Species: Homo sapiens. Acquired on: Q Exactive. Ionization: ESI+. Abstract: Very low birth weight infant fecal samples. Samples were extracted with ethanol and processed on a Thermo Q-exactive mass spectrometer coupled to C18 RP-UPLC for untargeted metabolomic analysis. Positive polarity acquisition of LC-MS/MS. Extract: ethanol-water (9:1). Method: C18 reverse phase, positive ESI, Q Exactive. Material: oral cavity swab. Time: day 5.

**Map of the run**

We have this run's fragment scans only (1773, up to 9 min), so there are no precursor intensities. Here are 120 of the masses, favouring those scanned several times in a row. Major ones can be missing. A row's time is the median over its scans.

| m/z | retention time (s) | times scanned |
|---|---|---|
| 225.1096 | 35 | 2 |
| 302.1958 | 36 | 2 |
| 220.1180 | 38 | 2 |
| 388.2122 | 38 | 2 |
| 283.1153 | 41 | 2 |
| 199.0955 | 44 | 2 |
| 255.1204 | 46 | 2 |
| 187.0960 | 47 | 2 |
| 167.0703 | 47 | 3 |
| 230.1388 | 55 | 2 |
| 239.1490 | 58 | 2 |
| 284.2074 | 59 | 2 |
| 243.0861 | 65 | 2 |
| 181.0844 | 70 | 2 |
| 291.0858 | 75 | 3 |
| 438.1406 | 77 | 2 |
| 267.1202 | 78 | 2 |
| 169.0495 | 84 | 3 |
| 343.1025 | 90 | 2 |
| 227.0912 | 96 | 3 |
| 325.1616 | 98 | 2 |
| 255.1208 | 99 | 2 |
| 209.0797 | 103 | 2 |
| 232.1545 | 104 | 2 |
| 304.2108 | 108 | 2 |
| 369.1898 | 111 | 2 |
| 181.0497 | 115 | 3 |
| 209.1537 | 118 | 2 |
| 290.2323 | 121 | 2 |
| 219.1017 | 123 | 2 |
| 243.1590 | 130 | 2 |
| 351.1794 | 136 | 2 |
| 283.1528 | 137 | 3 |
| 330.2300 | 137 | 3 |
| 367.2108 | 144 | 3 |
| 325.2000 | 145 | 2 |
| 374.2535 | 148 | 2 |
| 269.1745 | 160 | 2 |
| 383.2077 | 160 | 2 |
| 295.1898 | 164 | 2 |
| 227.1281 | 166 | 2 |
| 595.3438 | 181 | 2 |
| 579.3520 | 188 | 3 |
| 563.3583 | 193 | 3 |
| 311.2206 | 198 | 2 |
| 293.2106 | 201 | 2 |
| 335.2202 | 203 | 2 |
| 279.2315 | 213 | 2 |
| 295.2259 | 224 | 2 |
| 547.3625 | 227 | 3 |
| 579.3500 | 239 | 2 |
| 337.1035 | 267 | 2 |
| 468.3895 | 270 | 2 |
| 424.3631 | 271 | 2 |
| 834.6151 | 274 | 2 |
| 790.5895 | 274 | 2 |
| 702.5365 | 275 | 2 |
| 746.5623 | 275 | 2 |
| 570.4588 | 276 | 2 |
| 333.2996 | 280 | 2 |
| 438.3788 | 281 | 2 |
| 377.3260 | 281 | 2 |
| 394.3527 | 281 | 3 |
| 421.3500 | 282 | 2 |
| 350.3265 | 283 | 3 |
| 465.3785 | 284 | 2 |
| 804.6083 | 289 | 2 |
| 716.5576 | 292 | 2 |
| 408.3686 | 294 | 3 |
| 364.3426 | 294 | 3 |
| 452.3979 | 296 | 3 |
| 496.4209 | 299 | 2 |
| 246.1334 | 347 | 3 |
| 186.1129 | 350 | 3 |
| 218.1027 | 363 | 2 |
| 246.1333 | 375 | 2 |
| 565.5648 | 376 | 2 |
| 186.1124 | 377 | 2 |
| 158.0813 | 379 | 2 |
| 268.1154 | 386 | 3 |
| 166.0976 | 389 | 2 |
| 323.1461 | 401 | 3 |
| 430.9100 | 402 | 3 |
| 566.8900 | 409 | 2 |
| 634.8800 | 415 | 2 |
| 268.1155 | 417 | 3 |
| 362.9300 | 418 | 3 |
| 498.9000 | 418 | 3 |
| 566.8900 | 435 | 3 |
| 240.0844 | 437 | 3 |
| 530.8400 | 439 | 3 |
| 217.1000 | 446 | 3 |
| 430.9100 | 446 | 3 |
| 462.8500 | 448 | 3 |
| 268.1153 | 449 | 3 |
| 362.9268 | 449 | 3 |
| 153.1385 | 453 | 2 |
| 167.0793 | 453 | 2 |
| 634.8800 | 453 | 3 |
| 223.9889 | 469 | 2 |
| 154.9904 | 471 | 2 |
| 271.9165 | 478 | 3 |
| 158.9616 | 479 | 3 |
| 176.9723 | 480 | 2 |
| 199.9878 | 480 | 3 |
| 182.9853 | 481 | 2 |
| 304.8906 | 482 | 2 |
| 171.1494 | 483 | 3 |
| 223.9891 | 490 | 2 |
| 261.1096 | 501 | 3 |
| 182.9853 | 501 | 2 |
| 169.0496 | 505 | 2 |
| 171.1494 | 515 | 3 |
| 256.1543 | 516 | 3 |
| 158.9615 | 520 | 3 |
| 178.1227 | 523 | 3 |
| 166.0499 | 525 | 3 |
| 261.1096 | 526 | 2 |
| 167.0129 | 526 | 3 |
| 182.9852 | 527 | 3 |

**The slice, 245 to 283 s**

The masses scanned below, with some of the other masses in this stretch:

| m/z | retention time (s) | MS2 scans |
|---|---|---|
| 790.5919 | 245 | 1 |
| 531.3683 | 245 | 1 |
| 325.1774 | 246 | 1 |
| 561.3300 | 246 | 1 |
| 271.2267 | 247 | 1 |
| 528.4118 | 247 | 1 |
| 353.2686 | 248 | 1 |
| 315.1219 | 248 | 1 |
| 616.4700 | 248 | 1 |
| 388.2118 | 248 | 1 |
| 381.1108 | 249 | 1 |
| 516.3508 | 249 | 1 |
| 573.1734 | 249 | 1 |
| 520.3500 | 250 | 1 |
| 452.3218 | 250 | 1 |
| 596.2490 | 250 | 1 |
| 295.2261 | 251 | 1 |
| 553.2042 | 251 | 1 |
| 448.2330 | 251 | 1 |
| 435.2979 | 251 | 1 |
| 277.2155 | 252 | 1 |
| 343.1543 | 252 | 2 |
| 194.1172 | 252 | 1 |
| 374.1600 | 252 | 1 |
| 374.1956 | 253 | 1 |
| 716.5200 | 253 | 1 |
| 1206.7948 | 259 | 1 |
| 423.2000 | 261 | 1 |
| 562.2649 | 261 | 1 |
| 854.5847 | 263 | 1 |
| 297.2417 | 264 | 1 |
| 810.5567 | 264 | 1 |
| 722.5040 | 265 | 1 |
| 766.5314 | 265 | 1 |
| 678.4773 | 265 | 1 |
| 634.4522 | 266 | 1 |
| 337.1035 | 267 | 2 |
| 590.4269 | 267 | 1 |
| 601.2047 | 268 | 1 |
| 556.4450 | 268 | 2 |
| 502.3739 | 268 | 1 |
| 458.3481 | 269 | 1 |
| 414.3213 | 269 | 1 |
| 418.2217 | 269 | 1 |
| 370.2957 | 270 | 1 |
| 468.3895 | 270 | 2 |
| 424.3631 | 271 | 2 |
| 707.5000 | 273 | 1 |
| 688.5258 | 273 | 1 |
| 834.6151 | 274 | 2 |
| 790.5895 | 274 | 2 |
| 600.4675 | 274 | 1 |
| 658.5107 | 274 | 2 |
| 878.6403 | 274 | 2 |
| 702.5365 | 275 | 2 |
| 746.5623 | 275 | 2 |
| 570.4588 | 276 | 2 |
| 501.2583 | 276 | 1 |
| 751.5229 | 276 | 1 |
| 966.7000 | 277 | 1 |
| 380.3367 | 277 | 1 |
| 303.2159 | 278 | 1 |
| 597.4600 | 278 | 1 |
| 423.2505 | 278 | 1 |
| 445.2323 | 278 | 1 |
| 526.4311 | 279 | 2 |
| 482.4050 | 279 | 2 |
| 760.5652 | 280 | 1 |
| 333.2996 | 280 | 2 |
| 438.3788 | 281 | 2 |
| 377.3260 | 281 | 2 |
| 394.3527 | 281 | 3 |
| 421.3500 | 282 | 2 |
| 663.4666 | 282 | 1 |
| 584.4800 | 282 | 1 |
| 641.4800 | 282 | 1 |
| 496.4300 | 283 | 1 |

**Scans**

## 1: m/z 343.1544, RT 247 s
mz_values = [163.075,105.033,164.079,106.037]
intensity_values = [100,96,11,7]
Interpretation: [M+H]+ of C20H22O5; best candidate, uncertain: Di(propylene glycol) dibenzoate, CC(COCC(C)OC(=O)c1ccccc1)OC(=O)c1ccccc1.
Fragment ions:
  105.033: C7H5O+
  163.075: C10H11O2+
Chance of each structure for C20H22O5 [M+H]+:
  Di(propylene glycol) dibenzoate, CC(COCC(C)OC(=O)c1ccccc1)OC(=O)c1ccccc1 61%
  2-(2-benzoyloxypropoxy)propyl benzoate, CC(COC(=O)c1ccccc1)OCC(C)OC(=O)c1ccccc1 11%
  3-(3-benzoyloxypropoxy)propyl benzoate, O=C(OCCCOCCCOC(=O)c1ccccc1)c1ccccc1 10%
  2-(1-benzoyloxypropan-2-yloxy)propyl benzoate, CC(COC(=O)c1ccccc1)OC(C)COC(=O)c1ccccc1 9%
  not listed 9%

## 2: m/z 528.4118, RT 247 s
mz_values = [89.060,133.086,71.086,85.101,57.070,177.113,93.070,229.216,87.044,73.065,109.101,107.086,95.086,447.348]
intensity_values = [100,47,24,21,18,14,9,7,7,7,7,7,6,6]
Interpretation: Tentatively CCCCCCCCCCOCCOCCOCCOCCOCCOCCOCCOCCO or a related isomer (C26H54O9, [M+NH4]+). Likely class: Organooxygen compounds.
Fragment ions:
  57.070: C4H9+
  71.086: C5H11+
  73.065: C4H9O+
  85.101: C6H13+
  87.044: C4H7O2+
  89.060: C4H9O2+
  93.070: C7H9+
  95.086: C7H11+
  107.086: C8H11+
  109.101: C8H13+
  133.086: C6H13O3+
  177.113: C8H17O4+
  229.216: C14H29O2+

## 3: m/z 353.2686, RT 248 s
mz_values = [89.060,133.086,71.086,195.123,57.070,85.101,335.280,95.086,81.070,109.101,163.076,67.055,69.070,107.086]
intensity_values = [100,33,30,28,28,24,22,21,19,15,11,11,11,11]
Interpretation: C21H37O4+; most likely C21H36O4 as [M+H]+. No structure assigned.
Fragment ions:
  57.070: C4H9+
  67.055: C5H7+
  69.070: C5H9+
  71.086: C5H11+
  81.070: C6H9+
  85.101: C6H13+
  95.086: C7H11+
  107.086: C8H11+
  109.101: C8H13+
  163.076: C10H11O2+

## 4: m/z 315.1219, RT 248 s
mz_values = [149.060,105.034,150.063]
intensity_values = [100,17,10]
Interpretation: [M+H]+ of C18H18O5, probably Diethylene glycol dibenzoate, O=C(OCCOCCOC(=O)c1ccccc1)c1ccccc1.
Fragment ions:
  105.034: C7H5O+ benzoyl
  149.060: C9H9O2+ (piece *CCOC(=O)c1ccccc1)
Chance of each structure for C18H18O5 [M+H]+:
  Diethylene glycol dibenzoate, O=C(OCCOCCOC(=O)c1ccccc1)c1ccccc1 84%
  not listed 16%

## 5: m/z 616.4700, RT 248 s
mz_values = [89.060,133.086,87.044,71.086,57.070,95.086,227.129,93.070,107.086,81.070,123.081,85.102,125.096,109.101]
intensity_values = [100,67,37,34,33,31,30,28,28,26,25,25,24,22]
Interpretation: By mass alone: 109.101 C8H13+, 107.086 C8H11+, 95.086 C7H11+, 93.070 C7H9+, 89.060 C4H9O2+, 87.044 C4H7O2+, 85.102 C6H13+, 81.070 C6H9+, 71.086 C5H11+, 57.070 C4H9+. No confident formula. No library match.

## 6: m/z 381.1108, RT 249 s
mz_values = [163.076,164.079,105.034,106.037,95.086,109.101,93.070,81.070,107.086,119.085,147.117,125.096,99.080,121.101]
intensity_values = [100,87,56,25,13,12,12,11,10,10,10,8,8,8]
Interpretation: Ion formula probably C20H22KO5+.
Fragment ions:
  81.070: C6H9+
  93.070: C7H9+
  95.086: C7H11+
  99.080: C6H11O+
  105.034: C7H5O+
  107.086: C8H11+
  109.101: C8H13+
  119.085: C9H11+
  121.101: C9H13+
  125.096: C8H13O+
  147.117: C11H15+
  163.076: C10H11O2+

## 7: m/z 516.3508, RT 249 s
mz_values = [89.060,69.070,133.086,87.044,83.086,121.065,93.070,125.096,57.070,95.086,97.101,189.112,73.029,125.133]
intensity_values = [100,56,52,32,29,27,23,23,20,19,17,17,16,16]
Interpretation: Ion formula probably C27H50NO8+. Another ion of the same compound would help confirm this.
Fragment ions:
  57.070: C4H9+
  69.070: C5H9+
  73.029: C3H5O2+
  83.086: C6H11+
  87.044: C4H7O2+
  93.070: C7H9+
  95.086: C7H11+
  97.101: C7H13+
  121.065: C8H9O+
  125.096: C8H13O+
  125.133: C9H17+
  189.112: C9H17O4+

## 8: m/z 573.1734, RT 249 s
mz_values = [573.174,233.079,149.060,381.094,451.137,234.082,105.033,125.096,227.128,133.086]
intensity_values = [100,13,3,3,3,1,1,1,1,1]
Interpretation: C30H30NaO10+; most likely C30H30O10 as [M+Na]+. No structure assigned.
Fragment ions:
  105.033: C7H5O+
  125.096: C8H13O+
  149.060: C9H9O2+
  233.079: C11H14NaO4+
  381.094: C19H18NaO7+
  573.174: C30H30NaO10+ (precursor)
Chance of each structure for C30H30O10 [M+Na]+:
  O=C(OCCOCCOC(=O)c1ccccc1C(=O)OCCOCCOC(=O)c1ccccc1)c1ccccc1 (in silico) 22%
  not listed 78%

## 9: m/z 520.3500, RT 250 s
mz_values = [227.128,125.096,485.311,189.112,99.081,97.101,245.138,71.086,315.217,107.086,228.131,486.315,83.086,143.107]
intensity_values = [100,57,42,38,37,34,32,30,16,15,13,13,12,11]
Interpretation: C26H50NO9+; most likely C26H46O9 as [M+NH4]+. No structure assigned.
Fragment ions:
  71.086: C5H11+
  83.086: C6H11+
  97.101: C7H13+
  99.081: C6H11O+
  107.086: C8H11+
  125.096: C8H13O+
  143.107: C8H15O2+
  189.112: C9H17O4+
  227.128: C12H19O4+
  245.138: C12H21O5+
  315.217: C17H31O5+
  485.311: C26H45O8+ loss of H2O + NH3

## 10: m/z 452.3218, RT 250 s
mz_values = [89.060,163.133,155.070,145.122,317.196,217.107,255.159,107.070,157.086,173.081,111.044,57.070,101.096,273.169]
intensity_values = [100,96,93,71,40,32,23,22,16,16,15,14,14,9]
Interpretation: [M+NH4]+ of C22H42O8, probably Bis[2-(2-butoxyethoxy)ethyl] hexandioate, CCCCOCCOCCOC(=O)CCCCC(=O)OCCOCCOCCCC.
Fragment ions:
  57.070: C4H9+ (piece *CCCC)
  89.060: C4H9O2+
  101.096: C6H13O+ (piece *CCOCCCC)
  107.070: C4H11O3+
  111.044: C6H7O2+
  145.122: C8H17O2+ (piece *CCOCCOCCCC)
  155.070: C8H11O3+
  157.086: C8H13O3+
  163.133: C8H19O3+ (piece *OCCOCCOCCCC)
  173.081: C8H13O4+
  217.107: C10H17O5+
Chance of each structure for C22H42O8 [M+NH4]+:
  Bis[2-(2-butoxyethoxy)ethyl] hexandioate, CCCCOCCOCCOC(=O)CCCCC(=O)OCCOCCOCCCC 71%
  bis[2-(2-butoxyethoxy)ethyl] 2-propylpropanedioate, CCCCOCCOCCOC(=O)C(CCC)C(=O)OCCOCCOCCCC 3%
  not listed 26%

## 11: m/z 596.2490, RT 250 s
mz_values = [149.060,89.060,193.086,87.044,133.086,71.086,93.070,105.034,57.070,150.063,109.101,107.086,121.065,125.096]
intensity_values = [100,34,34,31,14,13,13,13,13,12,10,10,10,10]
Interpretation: Ion formula probably C32H38NO10+. The call may need more than this one scan.
Fragment ions:
  57.070: C4H9+
  71.086: C5H11+
  87.044: C4H7O2+
  89.060: C4H9O2+
  93.070: C7H9+
  105.034: C7H5O+
  107.086: C8H11+
  109.101: C8H13+
  121.065: C8H9O+
  125.096: C8H13O+
  133.086: C6H13O3+
  149.060: C9H9O2+
  193.086: C11H13O3+

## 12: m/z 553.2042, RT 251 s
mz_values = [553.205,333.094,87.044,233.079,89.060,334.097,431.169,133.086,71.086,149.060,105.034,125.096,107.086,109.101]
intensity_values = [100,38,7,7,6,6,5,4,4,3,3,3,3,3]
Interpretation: C28H34NaO10+; most likely C28H34O10 as [M+Na]+. No structure assigned.
Fragment ions:
  71.086: C5H11+
  87.044: C4H7O2+
  89.060: C4H9O2+
  105.034: C7H5O+
  107.086: C8H11+
  109.101: C8H13+
  125.096: C8H13O+
  133.086: C6H13O3+
  149.060: C9H9O2+
  233.079: C11H14NaO4+
  333.094: C15H18NaO7+
  553.205: C28H34NaO10+ (precursor)

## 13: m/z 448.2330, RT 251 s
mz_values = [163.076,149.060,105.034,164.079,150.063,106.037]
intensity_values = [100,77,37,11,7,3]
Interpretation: C24H34NO7+; most likely C24H30O7 as [M+NH4]+. No structure assigned. Likely class: Benzene and substituted derivatives.
Fragment ions:
  105.034: C7H5O+
  149.060: C9H9O2+
  163.076: C10H11O2+

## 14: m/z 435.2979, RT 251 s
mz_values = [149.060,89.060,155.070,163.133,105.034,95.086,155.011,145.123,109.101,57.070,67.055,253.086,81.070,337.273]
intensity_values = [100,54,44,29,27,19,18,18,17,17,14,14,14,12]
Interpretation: Elutes with scan 10, and together they fit one molecule, C22H42O8, as [M+NH4]+ there and [M+H]+ here. Likely Bis[2-(2-butoxyethoxy)ethyl] hexandioate, CCCCOCCOCCOC(=O)CCCCC(=O)OCCOCCOCCCC or a close isomer (C22H42O8, [M+H]+).
Fragment ions:
  57.070: C4H9+
  67.055: C5H7+
  81.070: C6H9+
  89.060: C4H9O2+
  95.086: C7H11+
  105.034: C7H5O+
  109.101: C8H13+
  145.123: C8H17O2+
  149.060: C9H9O2+
  155.070: C8H11O3+
  163.133: C8H19O3+
  337.273: C21H37O3+
Chance of each structure for C22H42O8 [M+H]+:
  Bis[2-(2-butoxyethoxy)ethyl] hexandioate, CCCCOCCOCCOC(=O)CCCCC(=O)OCCOCCOCCCC 42%
  bis[2-[2-(2-methylpropoxy)ethoxy]ethyl] hexanedioate, CC(C)COCCOCCOC(=O)CCCCC(=O)OCCOCCOCC(C)C 3%
  not listed 55%

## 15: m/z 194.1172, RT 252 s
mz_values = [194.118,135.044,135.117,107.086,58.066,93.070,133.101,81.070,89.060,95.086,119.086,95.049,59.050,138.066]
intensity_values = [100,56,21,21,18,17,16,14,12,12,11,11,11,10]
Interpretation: C11H16NO2+; most likely C11H15NO2 as [M+H]+. No structure assigned.
Fragment ions:
  58.066: C3H8N+
  59.050: C3H7O+
  81.070: C6H9+
  93.070: C7H9+
  95.049: C6H7O+ loss of C5H9NO
  95.086: C7H11+ loss of C4H5NO2
  107.086: C8H11+ loss of C3H5NO2
  119.086: C9H11+ loss of C2H5NO2
  133.101: C10H13+ loss of CH3NO2
  135.044: C8H7O2+ loss of C3H9N
  135.117: C10H15+ loss of CHNO2
  194.118: C11H16NO2+ (precursor)
Chance of each structure for C11H15NO2 [M+H]+:
  1,3-Benzodioxolylbutanamine, CCC(N)Cc1ccc2c(c1)OCO2 21%
  not listed 79%

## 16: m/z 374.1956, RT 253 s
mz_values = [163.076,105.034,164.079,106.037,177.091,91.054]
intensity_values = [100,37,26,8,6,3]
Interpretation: C21H28NO5+; most likely C21H24O5 as [M+NH4]+. No structure assigned.
Fragment ions:
  105.034: C7H5O+
  163.076: C10H11O2+
  177.091: C11H13O2+
Chance of each structure for C21H24O5 [M+NH4]+:
  CC(COC(C)C(C)OC(=O)c1ccccc1)OC(=O)c1ccccc1 (in silico) 16%
  not listed 84%

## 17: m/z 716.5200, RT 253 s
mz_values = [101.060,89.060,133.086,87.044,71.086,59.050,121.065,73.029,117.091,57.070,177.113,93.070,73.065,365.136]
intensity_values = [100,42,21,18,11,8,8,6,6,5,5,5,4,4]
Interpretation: By mass alone: 89.060 C4H9O2+, 87.044 C4H7O2+, 73.029 C3H5O2+, 71.086 C5H11+, 59.050 C3H7O+, 57.070 C4H9+. Formula candidates: C39H75NO8P+, score 0.43. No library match.

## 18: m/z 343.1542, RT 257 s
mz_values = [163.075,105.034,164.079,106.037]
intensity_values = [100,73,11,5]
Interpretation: [M+H]+ of C20H22O5; best candidate, uncertain: Di(propylene glycol) dibenzoate, CC(COCC(C)OC(=O)c1ccccc1)OC(=O)c1ccccc1.
Fragment ions:
  105.034: C7H5O+
  163.075: C10H11O2+
Chance of each structure for C20H22O5 [M+H]+:
  Di(propylene glycol) dibenzoate, CC(COCC(C)OC(=O)c1ccccc1)OC(=O)c1ccccc1 61%
  2-(2-benzoyloxypropoxy)propyl benzoate, CC(COC(=O)c1ccccc1)OCC(C)OC(=O)c1ccccc1 11%
  3-(3-benzoyloxypropoxy)propyl benzoate, O=C(OCCCOCCCOC(=O)c1ccccc1)c1ccccc1 10%
  2-(1-benzoyloxypropan-2-yloxy)propyl benzoate, CC(COC(=O)c1ccccc1)OC(C)COC(=O)c1ccccc1 9%
  not listed 9%

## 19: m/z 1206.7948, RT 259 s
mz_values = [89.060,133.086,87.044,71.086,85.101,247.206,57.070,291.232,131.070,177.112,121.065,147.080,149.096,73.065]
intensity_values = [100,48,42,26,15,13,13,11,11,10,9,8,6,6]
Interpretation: [M+NH4]+ of C59H112O23, probably CCCCCCCCCc1ccc(OCCOCCOCCOCCOCCOCCOCCOCCOCCOCCOCCOCCOCCOCCOCCOCCOCCOCCOCCOCCOCCOCCO)cc1.
Fragment ions:
  57.070: C4H9+ (piece *CCCC)
  71.086: C5H11+ (piece *CCCCC)
  73.065: C4H9O+
  85.101: C6H13+ (piece *CCCCCC)
  87.044: C4H7O2+
  89.060: C4H9O2+ (piece *CCOCCO)
  121.065: C8H9O+
  131.070: C6H11O3+
  133.086: C6H13O3+ (piece *CCOCCOCCO)
  147.080: C10H11O+
  149.096: C10H13O+
  177.112: C8H17O4+ (piece *CCOCCOCCOCCO)
  247.206: C17H27O+ (piece *CCOc1ccc(CCCCCCCCC)cc1)
  291.232: C19H31O2+ (piece *CCOCCOc1ccc(CCCCCCCCC)cc1)
Chance of each structure for C59H112O23 [M+NH4]+:
  CCCCCCCCCc1ccc(OCCOCCOCCOCCOCCOCCOCCOCCOCCOCCOCCOCCOCCOCCOCCOCCOCCOCCOCCOCCOCCOCCO)cc1 70%
  not listed 30%

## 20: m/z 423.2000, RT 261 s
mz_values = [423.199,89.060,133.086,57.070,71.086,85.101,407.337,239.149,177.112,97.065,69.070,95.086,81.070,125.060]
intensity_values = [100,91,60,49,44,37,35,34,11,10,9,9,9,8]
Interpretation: C20H32NaO8+; most likely C20H32O8 as [M+Na]+. No structure assigned. Another ion of the same compound would help confirm this.
Fragment ions:
  57.070: C4H9+
  69.070: C5H9+
  71.086: C5H11+
  81.070: C6H9+
  85.101: C6H13+
  89.060: C4H9O2+
  95.086: C7H11+
  97.065: C6H9O+
  125.060: C7H9O2+
  133.086: C6H13O3+
  177.112: C8H17O4+
  239.149: C10H23O6+
  423.199: C20H32NaO8+ (precursor)

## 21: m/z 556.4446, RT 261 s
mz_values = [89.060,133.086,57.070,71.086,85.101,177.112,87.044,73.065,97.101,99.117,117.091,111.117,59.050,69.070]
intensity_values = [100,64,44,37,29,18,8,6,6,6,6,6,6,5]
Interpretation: Likely Octaethylene glycol monododecyl ether, CCCCCCCCCCCCOCCOCCOCCOCCOCCOCCOCCOCCO or a close isomer (C28H58O9, [M+NH4]+). Likely class: Organooxygen compounds.
Fragment ions:
  57.070: C4H9+
  59.050: C3H7O+
  69.070: C5H9+
  71.086: C5H11+
  73.065: C4H9O+
  85.101: C6H13+
  87.044: C4H7O2+
  89.060: C4H9O2+
  97.101: C7H13+
  99.117: C7H15+
  111.117: C8H15+
  117.091: C6H13O2+
  133.086: C6H13O3+
  177.112: C8H17O4+

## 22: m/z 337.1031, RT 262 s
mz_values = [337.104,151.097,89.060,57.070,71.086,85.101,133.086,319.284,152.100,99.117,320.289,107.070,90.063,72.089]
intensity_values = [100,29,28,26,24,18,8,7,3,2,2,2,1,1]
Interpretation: Ion formula probably C18H18NaO5+. This scan alone may not settle the call.
Fragment ions:
  57.070: C4H9+
  71.086: C5H11+
  85.101: C6H13+
  107.070: C4H11O3+
  337.104: C18H18NaO5+ (precursor)

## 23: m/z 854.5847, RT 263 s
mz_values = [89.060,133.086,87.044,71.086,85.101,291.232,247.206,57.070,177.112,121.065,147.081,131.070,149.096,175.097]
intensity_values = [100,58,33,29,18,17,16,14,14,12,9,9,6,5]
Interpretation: Tentatively CCCCCCCCCc1ccc(OCCOCCOCCOCCOCCOCCOCCOCCOCCOCCOCCOCCOCCOCCO)cc1 or a related isomer (C43H80O15, [M+NH4]+).
Fragment ions:
  57.070: C4H9+
  71.086: C5H11+
  85.101: C6H13+
  87.044: C4H7O2+
  89.060: C4H9O2+
  121.065: C8H9O+
  131.070: C6H11O3+
  133.086: C6H13O3+
  147.081: C10H11O+
  149.096: C10H13O+
  175.097: C8H15O4+
  177.112: C8H17O4+
  247.206: C17H27O+
  291.232: C19H31O2+
Chance of each structure for C43H80O15 [M+NH4]+:
  CCCCCCCCCc1ccc(OCCOCCOCCOCCOCCOCCOCCOCCOCCOCCOCCOCCOCCOCCO)cc1 33%
  CCC(C)CCC(CC)c1ccc(OCCOCCOCCOCCOCCOCCOCCOCCOCCOCCOCCOCCOCCOCCO)cc1 6%
  CCCCCCC(C)(C)c1ccc(OCCOCCOCCOCCOCCOCCOCCOCCOCCOCCOCCOCCOCCOCCO)cc1 4%
  not listed 57%

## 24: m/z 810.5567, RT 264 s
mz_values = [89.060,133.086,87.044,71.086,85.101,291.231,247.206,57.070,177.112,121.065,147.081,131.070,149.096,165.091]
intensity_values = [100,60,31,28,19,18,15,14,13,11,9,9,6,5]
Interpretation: Tentatively CCCCCCCCCc1ccc(OCCOCCOCCOCCOCCOCCOCCOCCOCCOCCOCCOCCOCCO)cc1 or a related isomer (C41H76O14, [M+NH4]+).
Fragment ions:
  57.070: C4H9+
  71.086: C5H11+
  85.101: C6H13+
  87.044: C4H7O2+
  89.060: C4H9O2+
  121.065: C8H9O+
  131.070: C6H11O3+
  133.086: C6H13O3+
  147.081: C10H11O+
  149.096: C10H13O+
  165.091: C10H13O2+
  177.112: C8H17O4+
  247.206: C17H27O+
  291.231: C19H31O2+
Chance of each structure for C41H76O14 [M+NH4]+:
  CCCCCCCCCc1ccc(OCCOCCOCCOCCOCCOCCOCCOCCOCCOCCOCCOCCOCCO)cc1 23%
  CCCCCCC(C)(C)c1ccc(OCCOCCOCCOCCOCCOCCOCCOCCOCCOCCOCCOCCOCCO)cc1 5%
  CCC(C)CCC(CC)c1ccc(OCCOCCOCCOCCOCCOCCOCCOCCOCCOCCOCCOCCOCCO)cc1 5%
  CCCCCC(C)(CC)c1ccc(OCCOCCOCCOCCOCCOCCOCCOCCOCCOCCOCCOCCOCCO)cc1 3%
  not listed 64%

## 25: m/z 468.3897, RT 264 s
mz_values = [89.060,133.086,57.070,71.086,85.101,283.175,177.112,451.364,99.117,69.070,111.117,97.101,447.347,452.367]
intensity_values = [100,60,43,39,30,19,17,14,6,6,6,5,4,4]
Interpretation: Tentatively Hexaethylene glycol monododecyl ether, CCCCCCCCCCCCOCCOCCOCCOCCOCCOCCO or a related isomer (C24H50O7, [M+NH4]+). Likely class: Organooxygen compounds.
Fragment ions:
  57.070: C4H9+
  69.070: C5H9+
  71.086: C5H11+
  85.101: C6H13+
  97.101: C7H13+
  99.117: C7H15+
  111.117: C8H15+
  283.175: C12H27O7+
  451.364: C24H51O7+ loss of NH3

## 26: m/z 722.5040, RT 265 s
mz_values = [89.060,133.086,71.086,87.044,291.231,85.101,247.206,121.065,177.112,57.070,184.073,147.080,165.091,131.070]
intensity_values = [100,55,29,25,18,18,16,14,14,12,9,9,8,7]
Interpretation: Tentatively CCCCCCCCCc1ccc(OCCOCCOCCOCCOCCOCCOCCOCCOCCOCCOCCO)cc1 or a related isomer (C37H68O12, [M+NH4]+). Likely class: Phenol ethers.
Fragment ions:
  57.070: C4H9+
  71.086: C5H11+
  85.101: C6H13+
  87.044: C4H7O2+
  89.060: C4H9O2+
  121.065: C8H9O+
  131.070: C6H11O3+
  133.086: C6H13O3+
  147.080: C10H11O+
  165.091: C10H13O2+
  177.112: C8H17O4+
  247.206: C17H27O+
  291.231: C19H31O2+
Chance of each structure for C37H68O12 [M+NH4]+:
  CCCCCCCCCc1ccc(OCCOCCOCCOCCOCCOCCOCCOCCOCCOCCOCCO)cc1 37%
  CCCCCCC(C)(C)c1ccc(OCCOCCOCCOCCOCCOCCOCCOCCOCCOCCOCCO)cc1 11%
  CCC(C)CCC(CC)c1ccc(OCCOCCOCCOCCOCCOCCOCCOCCOCCOCCOCCO)cc1 6%
  not listed 46%

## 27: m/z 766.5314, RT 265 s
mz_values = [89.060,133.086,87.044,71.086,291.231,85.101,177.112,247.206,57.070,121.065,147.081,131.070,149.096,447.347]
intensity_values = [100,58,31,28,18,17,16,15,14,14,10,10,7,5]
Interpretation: Tentatively CCCCCCCCCc1ccc(OCCOCCOCCOCCOCCOCCOCCOCCOCCOCCOCCOCCO)cc1 or a related isomer (C39H72O13, [M+NH4]+).
Fragment ions:
  57.070: C4H9+
  71.086: C5H11+
  85.101: C6H13+
  87.044: C4H7O2+
  89.060: C4H9O2+
  121.065: C8H9O+
  131.070: C6H11O3+
  133.086: C6H13O3+
  147.081: C10H11O+
  149.096: C10H13O+
  177.112: C8H17O4+
  247.206: C17H27O+
  291.231: C19H31O2+
Chance of each structure for C39H72O13 [M+NH4]+:
  CCCCCCCCCc1ccc(OCCOCCOCCOCCOCCOCCOCCOCCOCCOCCOCCOCCO)cc1 33%
  CCCCCCC(C)(C)c1ccc(OCCOCCOCCOCCOCCOCCOCCOCCOCCOCCOCCOCCO)cc1 4%
  not listed 63%

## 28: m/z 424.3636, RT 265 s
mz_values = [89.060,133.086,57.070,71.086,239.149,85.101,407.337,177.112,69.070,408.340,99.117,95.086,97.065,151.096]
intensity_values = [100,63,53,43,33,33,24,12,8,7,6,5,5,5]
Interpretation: Tentatively Laureth-5, CCCCCCCCCCCCOCCOCCOCCOCCOCCO or a related isomer (C22H46O6, [M+NH4]+).
Fragment ions:
  57.070: C4H9+
  69.070: C5H9+
  71.086: C5H11+
  85.101: C6H13+
  95.086: C7H11+
  97.065: C6H9O+
  99.117: C7H15+
  151.096: C6H15O4+
  239.149: C10H23O6+
  407.337: C22H47O6+ loss of NH3

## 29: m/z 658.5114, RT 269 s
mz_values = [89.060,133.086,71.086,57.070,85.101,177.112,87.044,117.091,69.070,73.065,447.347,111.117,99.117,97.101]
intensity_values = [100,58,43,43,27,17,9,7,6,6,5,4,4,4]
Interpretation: Tentatively C13-Alcohol-10-ethoxylate, CCCCCCCCCCCCCOCCOCCOCCOCCOCCOCCOCCOCCOCCOCCO or a related isomer (C33H68O11, [M+NH4]+).
Fragment ions:
  57.070: C4H9+
  69.070: C5H9+
  71.086: C5H11+
  73.065: C4H9O+
  85.101: C6H13+
  87.044: C4H7O2+
  89.060: C4H9O2+
  99.117: C7H15+
  111.117: C8H15+
  117.091: C6H13O2+
  133.086: C6H13O3+
  177.112: C8H17O4+
Chance of each structure for C33H68O11 [M+NH4]+:
  C13-Alcohol-10-ethoxylate, CCCCCCCCCCCCCOCCOCCOCCOCCOCCOCCOCCOCCOCCOCCO 38%
  CC(C)CCCCCCCCCCOCCOCCOCCOCCOCCOCCOCCOCCOCCOCCO 4%
  not listed 58%

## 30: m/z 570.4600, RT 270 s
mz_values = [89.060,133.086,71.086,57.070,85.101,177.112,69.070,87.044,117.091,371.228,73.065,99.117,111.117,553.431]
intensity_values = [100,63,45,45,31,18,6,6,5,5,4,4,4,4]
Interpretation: Tentatively CCCCCCCCCCCCCOCCOCCOCCOCCOCCOCCOCCOCCO or a related isomer (C29H60O9, [M+NH4]+). Likely class: Organooxygen compounds.
Fragment ions:
  57.070: C4H9+
  69.070: C5H9+
  71.086: C5H11+
  73.065: C4H9O+
  85.101: C6H13+
  87.044: C4H7O2+
  89.060: C4H9O2+
  99.117: C7H15+
  111.117: C8H15+
  117.091: C6H13O2+
  133.086: C6H13O3+
  177.112: C8H17O4+
  371.228: C16H35O9+
  553.431: C29H61O9+ loss of NH3
Chance of each structure for C29H60O9 [M+NH4]+:
  CCCCCCCCCCCCCOCCOCCOCCOCCOCCOCCOCCOCCO 41%
  CC(C)CCCCCCCCCCOCCOCCOCCOCCOCCOCCOCCOCCO 10%
  not listed 49%

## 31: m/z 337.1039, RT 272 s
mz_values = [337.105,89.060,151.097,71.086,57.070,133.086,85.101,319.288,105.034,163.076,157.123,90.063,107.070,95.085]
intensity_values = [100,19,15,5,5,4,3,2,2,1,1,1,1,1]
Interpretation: Ion formula probably C18H18NaO5+. The call may need more than this one scan.
Fragment ions:
  57.070: C4H9+
  71.086: C5H11+
  85.101: C6H13+
  95.085: C7H11+
  105.034: C7H5O+
  107.070: C4H11O3+
  163.076: C10H11O2+
  337.105: C18H18NaO5+ (precursor)

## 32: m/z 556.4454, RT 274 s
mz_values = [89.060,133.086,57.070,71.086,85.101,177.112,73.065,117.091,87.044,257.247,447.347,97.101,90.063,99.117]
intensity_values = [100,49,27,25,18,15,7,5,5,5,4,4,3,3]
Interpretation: Likely Octaethylene glycol monododecyl ether, CCCCCCCCCCCCOCCOCCOCCOCCOCCOCCOCCOCCO or a close isomer (C28H58O9, [M+NH4]+).
Fragment ions:
  57.070: C4H9+
  71.086: C5H11+
  73.065: C4H9O+
  85.101: C6H13+
  87.044: C4H7O2+
  89.060: C4H9O2+
  117.091: C6H13O2+
  133.086: C6H13O3+
  177.112: C8H17O4+
  257.247: C16H33O2+

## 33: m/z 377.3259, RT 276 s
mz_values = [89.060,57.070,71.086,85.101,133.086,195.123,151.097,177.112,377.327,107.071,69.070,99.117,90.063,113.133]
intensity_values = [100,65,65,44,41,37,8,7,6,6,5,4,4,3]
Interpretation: Tentatively 2-[2-[2-(2-tridecoxyethoxy)ethoxy]ethoxy]ethanol, CCCCCCCCCCCCCOCCOCCOCCOCCO or a related isomer (C21H44O5, [M+H]+). Likely class: Organooxygen compounds.
Fragment ions:
  57.070: C4H9+
  69.070: C5H9+
  71.086: C5H11+
  85.101: C6H13+
  99.117: C7H15+
  107.071: C4H11O3+
  151.097: C6H15O4+
  195.123: C8H19O5+
  377.327: C21H45O5+ (precursor)

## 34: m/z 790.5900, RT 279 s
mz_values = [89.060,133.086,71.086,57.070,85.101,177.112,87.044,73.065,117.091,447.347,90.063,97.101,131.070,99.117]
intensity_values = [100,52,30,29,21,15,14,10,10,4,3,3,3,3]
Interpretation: C39H84NO14+; most likely C39H80O14 as [M+NH4]+. No structure assigned.
Fragment ions:
  57.070: C4H9+
  71.086: C5H11+
  73.065: C4H9O+
  85.101: C6H13+
  87.044: C4H7O2+
  89.060: C4H9O2+
  117.091: C6H13O2+
  133.086: C6H13O3+
  177.112: C8H17O4+
Chance of each structure for C39H80O14 [M+NH4]+:
  CCCCCCCCCCCCCOCCOCCOCCOCCOCCOCCOCCOCCOCCOCCOCCOCCOCCO 26%
  CC(C)CCCCCCCCCCOCCOCCOCCOCCOCCOCCOCCOCCOCCOCCOCCOCCOCCO 5%
  not listed 69%

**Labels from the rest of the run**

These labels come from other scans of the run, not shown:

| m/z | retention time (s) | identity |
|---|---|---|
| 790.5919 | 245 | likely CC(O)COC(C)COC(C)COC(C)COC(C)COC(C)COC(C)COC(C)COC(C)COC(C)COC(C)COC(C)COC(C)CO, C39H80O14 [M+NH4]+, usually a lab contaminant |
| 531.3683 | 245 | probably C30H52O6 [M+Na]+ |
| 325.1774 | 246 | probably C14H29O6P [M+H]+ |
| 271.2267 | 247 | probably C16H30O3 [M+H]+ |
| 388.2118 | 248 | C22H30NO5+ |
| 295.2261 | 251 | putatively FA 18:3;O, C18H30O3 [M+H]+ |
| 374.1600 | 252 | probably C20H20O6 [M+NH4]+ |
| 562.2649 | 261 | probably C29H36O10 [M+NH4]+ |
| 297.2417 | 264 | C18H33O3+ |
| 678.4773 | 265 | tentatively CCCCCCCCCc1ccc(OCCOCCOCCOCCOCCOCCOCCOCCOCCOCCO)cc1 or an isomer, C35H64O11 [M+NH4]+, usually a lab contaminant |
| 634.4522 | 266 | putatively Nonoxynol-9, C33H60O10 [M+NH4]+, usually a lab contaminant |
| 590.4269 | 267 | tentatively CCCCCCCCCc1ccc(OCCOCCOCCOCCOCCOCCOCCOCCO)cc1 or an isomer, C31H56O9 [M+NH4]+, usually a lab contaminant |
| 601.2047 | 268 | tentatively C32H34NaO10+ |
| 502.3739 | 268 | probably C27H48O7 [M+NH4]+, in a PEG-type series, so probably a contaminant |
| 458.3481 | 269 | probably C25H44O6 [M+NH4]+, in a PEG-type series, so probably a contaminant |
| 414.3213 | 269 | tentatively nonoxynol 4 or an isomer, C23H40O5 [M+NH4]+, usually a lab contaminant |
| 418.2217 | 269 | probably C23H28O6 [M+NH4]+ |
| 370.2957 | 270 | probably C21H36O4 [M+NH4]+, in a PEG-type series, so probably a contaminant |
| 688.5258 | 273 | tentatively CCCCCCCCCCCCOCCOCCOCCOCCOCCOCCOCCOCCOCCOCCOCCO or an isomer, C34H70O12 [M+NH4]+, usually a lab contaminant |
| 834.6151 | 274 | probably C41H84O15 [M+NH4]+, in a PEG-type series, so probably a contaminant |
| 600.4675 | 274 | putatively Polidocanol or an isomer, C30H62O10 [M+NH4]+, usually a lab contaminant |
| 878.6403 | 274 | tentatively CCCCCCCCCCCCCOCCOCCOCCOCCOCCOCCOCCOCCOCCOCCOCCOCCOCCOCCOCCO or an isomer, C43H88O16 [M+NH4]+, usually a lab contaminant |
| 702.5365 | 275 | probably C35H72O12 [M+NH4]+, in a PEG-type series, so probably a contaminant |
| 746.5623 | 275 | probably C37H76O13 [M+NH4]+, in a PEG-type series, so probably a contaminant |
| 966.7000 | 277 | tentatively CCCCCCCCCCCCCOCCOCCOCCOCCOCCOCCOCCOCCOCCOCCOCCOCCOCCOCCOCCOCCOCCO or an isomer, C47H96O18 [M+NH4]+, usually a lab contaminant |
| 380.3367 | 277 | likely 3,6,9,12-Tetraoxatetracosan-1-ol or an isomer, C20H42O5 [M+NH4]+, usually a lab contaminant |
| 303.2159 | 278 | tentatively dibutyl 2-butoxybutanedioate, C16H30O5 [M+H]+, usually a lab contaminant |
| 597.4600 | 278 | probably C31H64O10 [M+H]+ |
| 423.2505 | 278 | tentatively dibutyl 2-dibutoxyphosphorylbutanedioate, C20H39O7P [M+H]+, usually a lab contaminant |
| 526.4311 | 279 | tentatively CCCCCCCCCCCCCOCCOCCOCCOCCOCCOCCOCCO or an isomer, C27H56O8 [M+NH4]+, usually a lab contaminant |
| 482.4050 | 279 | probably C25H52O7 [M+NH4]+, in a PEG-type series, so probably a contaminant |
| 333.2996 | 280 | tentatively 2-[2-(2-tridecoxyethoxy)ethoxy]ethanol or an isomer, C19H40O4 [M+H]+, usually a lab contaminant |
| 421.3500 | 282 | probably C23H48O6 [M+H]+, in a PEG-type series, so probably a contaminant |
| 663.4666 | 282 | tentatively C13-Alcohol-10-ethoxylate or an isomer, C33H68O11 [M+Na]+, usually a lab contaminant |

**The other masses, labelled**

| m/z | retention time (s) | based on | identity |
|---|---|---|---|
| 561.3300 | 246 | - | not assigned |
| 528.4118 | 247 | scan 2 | tentatively CCCCCCCCCCOCCOCCOCCOCCOCCOCCOCCOCCO or an isomer, C26H54O9 [M+NH4]+, usually a lab contaminant |
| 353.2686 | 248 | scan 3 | probably C21H36O4 [M+H]+ |
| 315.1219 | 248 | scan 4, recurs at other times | likely Diethylene glycol dibenzoate, C18H18O5 [M+H]+, usually a lab contaminant (perhaps background, or a peak's tail) |
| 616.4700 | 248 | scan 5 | not assigned |
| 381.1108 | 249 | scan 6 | tentatively C20H22KO5+ |
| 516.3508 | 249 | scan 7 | tentatively C27H50NO8+ |
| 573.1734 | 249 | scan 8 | probably C30H30O10 [M+Na]+ |
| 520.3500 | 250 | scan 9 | probably C26H46O9 [M+NH4]+ |
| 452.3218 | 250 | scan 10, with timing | probably [M+NH4]+ of the molecule that gives 435.2979 (likely Bis[2-(2-butoxyethoxy)ethyl] hexandioate or an isomer), usually a lab contaminant |
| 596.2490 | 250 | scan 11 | tentatively C32H38NO10+ |
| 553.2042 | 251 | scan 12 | probably C28H34O10 [M+Na]+ |
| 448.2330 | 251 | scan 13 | probably C24H30O7 [M+NH4]+ |
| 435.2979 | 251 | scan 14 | likely Bis[2-(2-butoxyethoxy)ethyl] hexandioate or an isomer, C22H42O8 [M+H]+, usually a lab contaminant |
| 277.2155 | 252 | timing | probably [M+H-H2O]+ of the molecule that gives 295.2261 (putatively FA 18:3;O) |
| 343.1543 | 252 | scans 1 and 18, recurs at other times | tentatively Di(propylene glycol) dibenzoate, C20H22O5 [M+H]+, usually a lab contaminant (perhaps background, or a peak's tail) |
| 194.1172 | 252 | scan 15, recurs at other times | probably C11H15NO2 [M+H]+ (perhaps background, or a peak's tail) |
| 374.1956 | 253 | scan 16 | probably C21H24O5 [M+NH4]+ |
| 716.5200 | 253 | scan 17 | not assigned |
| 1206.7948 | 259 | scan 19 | likely CCCCCCCCCc1ccc(OCCOCCOCCOCCOCCOCCOCCOCCOCCOCCOCCOCCOCCOCCOCCOCCOCCOCCOCCOCCOCCOCCO)cc1, C59H112O23 [M+NH4]+, usually a lab contaminant |
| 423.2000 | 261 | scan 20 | probably C20H32O8 [M+Na]+ |
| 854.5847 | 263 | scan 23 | tentatively CCCCCCCCCc1ccc(OCCOCCOCCOCCOCCOCCOCCOCCOCCOCCOCCOCCOCCOCCO)cc1 or an isomer, C43H80O15 [M+NH4]+, usually a lab contaminant |
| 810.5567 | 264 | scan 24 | tentatively CCCCCCCCCc1ccc(OCCOCCOCCOCCOCCOCCOCCOCCOCCOCCOCCOCCOCCO)cc1 or an isomer, C41H76O14 [M+NH4]+, usually a lab contaminant |
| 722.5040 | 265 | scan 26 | tentatively CCCCCCCCCc1ccc(OCCOCCOCCOCCOCCOCCOCCOCCOCCOCCOCCO)cc1 or an isomer, C37H68O12 [M+NH4]+, usually a lab contaminant |
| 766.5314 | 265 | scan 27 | tentatively CCCCCCCCCc1ccc(OCCOCCOCCOCCOCCOCCOCCOCCOCCOCCOCCOCCO)cc1 or an isomer, C39H72O13 [M+NH4]+, usually a lab contaminant |
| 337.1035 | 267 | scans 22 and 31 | tentatively C18H18NaO5+ |
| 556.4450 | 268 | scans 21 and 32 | likely Octaethylene glycol monododecyl ether or an isomer, C28H58O9 [M+NH4]+, usually a lab contaminant |
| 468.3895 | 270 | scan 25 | tentatively Hexaethylene glycol monododecyl ether or an isomer, C24H50O7 [M+NH4]+, usually a lab contaminant |
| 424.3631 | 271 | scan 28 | tentatively Laureth-5 or an isomer, C22H46O6 [M+NH4]+, usually a lab contaminant |
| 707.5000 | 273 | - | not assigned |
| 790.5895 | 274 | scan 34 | probably C39H80O14 [M+NH4]+, in a PEG-type series, so probably a contaminant |
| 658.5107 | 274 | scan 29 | tentatively C13-Alcohol-10-ethoxylate or an isomer, C33H68O11 [M+NH4]+, usually a lab contaminant |
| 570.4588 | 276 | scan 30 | tentatively CCCCCCCCCCCCCOCCOCCOCCOCCOCCOCCOCCOCCO or an isomer, C29H60O9 [M+NH4]+, usually a lab contaminant |
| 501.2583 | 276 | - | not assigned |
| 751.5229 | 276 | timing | probably [M+Na]+ of the molecule that gives 746.5623 (C37H76O13), in a PEG-type series, so probably a contaminant |
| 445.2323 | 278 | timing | probably [M+Na]+ of the molecule that gives 423.2505 (tentatively dibutyl 2-dibutoxyphosphorylbutanedioate), usually a lab contaminant |
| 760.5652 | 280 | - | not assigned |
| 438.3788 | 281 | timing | probably [M+NH4]+ of the molecule that gives 421.3500 (C23H48O6), in a PEG-type series, so probably a contaminant |
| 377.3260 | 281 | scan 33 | tentatively 2-[2-[2-(2-tridecoxyethoxy)ethoxy]ethoxy]ethanol or an isomer, C21H44O5 [M+H]+, usually a lab contaminant |
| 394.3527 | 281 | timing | probably [M+NH4]+ of the molecule that gives 377.3260 (C21H44O5), usually a lab contaminant |
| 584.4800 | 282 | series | probably a PEG-type polymer or detergent, one of a series 44.026 Da apart in neutral mass |
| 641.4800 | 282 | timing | probably [M+H]+ of the molecule that gives 663.4666 (tentatively C13-Alcohol-10-ethoxylate or an isomer), usually a lab contaminant |
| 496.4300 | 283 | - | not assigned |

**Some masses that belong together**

- At 251 s, 2 masses probably come from one molecule, putatively FA 18:3;O (C18H30O3): 295.2261 [M+H]+ and 277.2155 [M+H-H2O]+.
- At 251 s, 2 masses probably come from one molecule, likely Bis[2-(2-butoxyethoxy)ethyl] hexandioate or an isomer (C22H42O8), usually a lab contaminant: 435.2979 [M+H]+ and 452.3218 [M+NH4]+.
- At 275 s, 2 masses probably come from one molecule, C37H76O13, in a PEG-type series, so probably a contaminant: 746.5623 [M+NH4]+ and 751.5229 [M+Na]+.
- At 278 s, 2 masses probably come from one molecule, tentatively dibutyl 2-dibutoxyphosphorylbutanedioate (C20H39O7P), usually a lab contaminant: 423.2505 [M+H]+ and 445.2323 [M+Na]+.
- At 281 s, 2 masses probably come from one molecule, tentatively 2-[2-[2-(2-tridecoxyethoxy)ethoxy]ethoxy]ethanol or an isomer (C21H44O5), usually a lab contaminant: 377.3260 [M+H]+ and 394.3527 [M+NH4]+.
- At 282 s, 2 masses probably come from one molecule, C23H48O6, in a PEG-type series, so probably a contaminant: 421.3500 [M+H]+ and 438.3788 [M+NH4]+.
- At 282 s, 2 masses probably come from one molecule, tentatively C13-Alcohol-10-ethoxylate or an isomer (C33H68O11), usually a lab contaminant: 663.4666 [M+Na]+ and 641.4800 [M+H]+.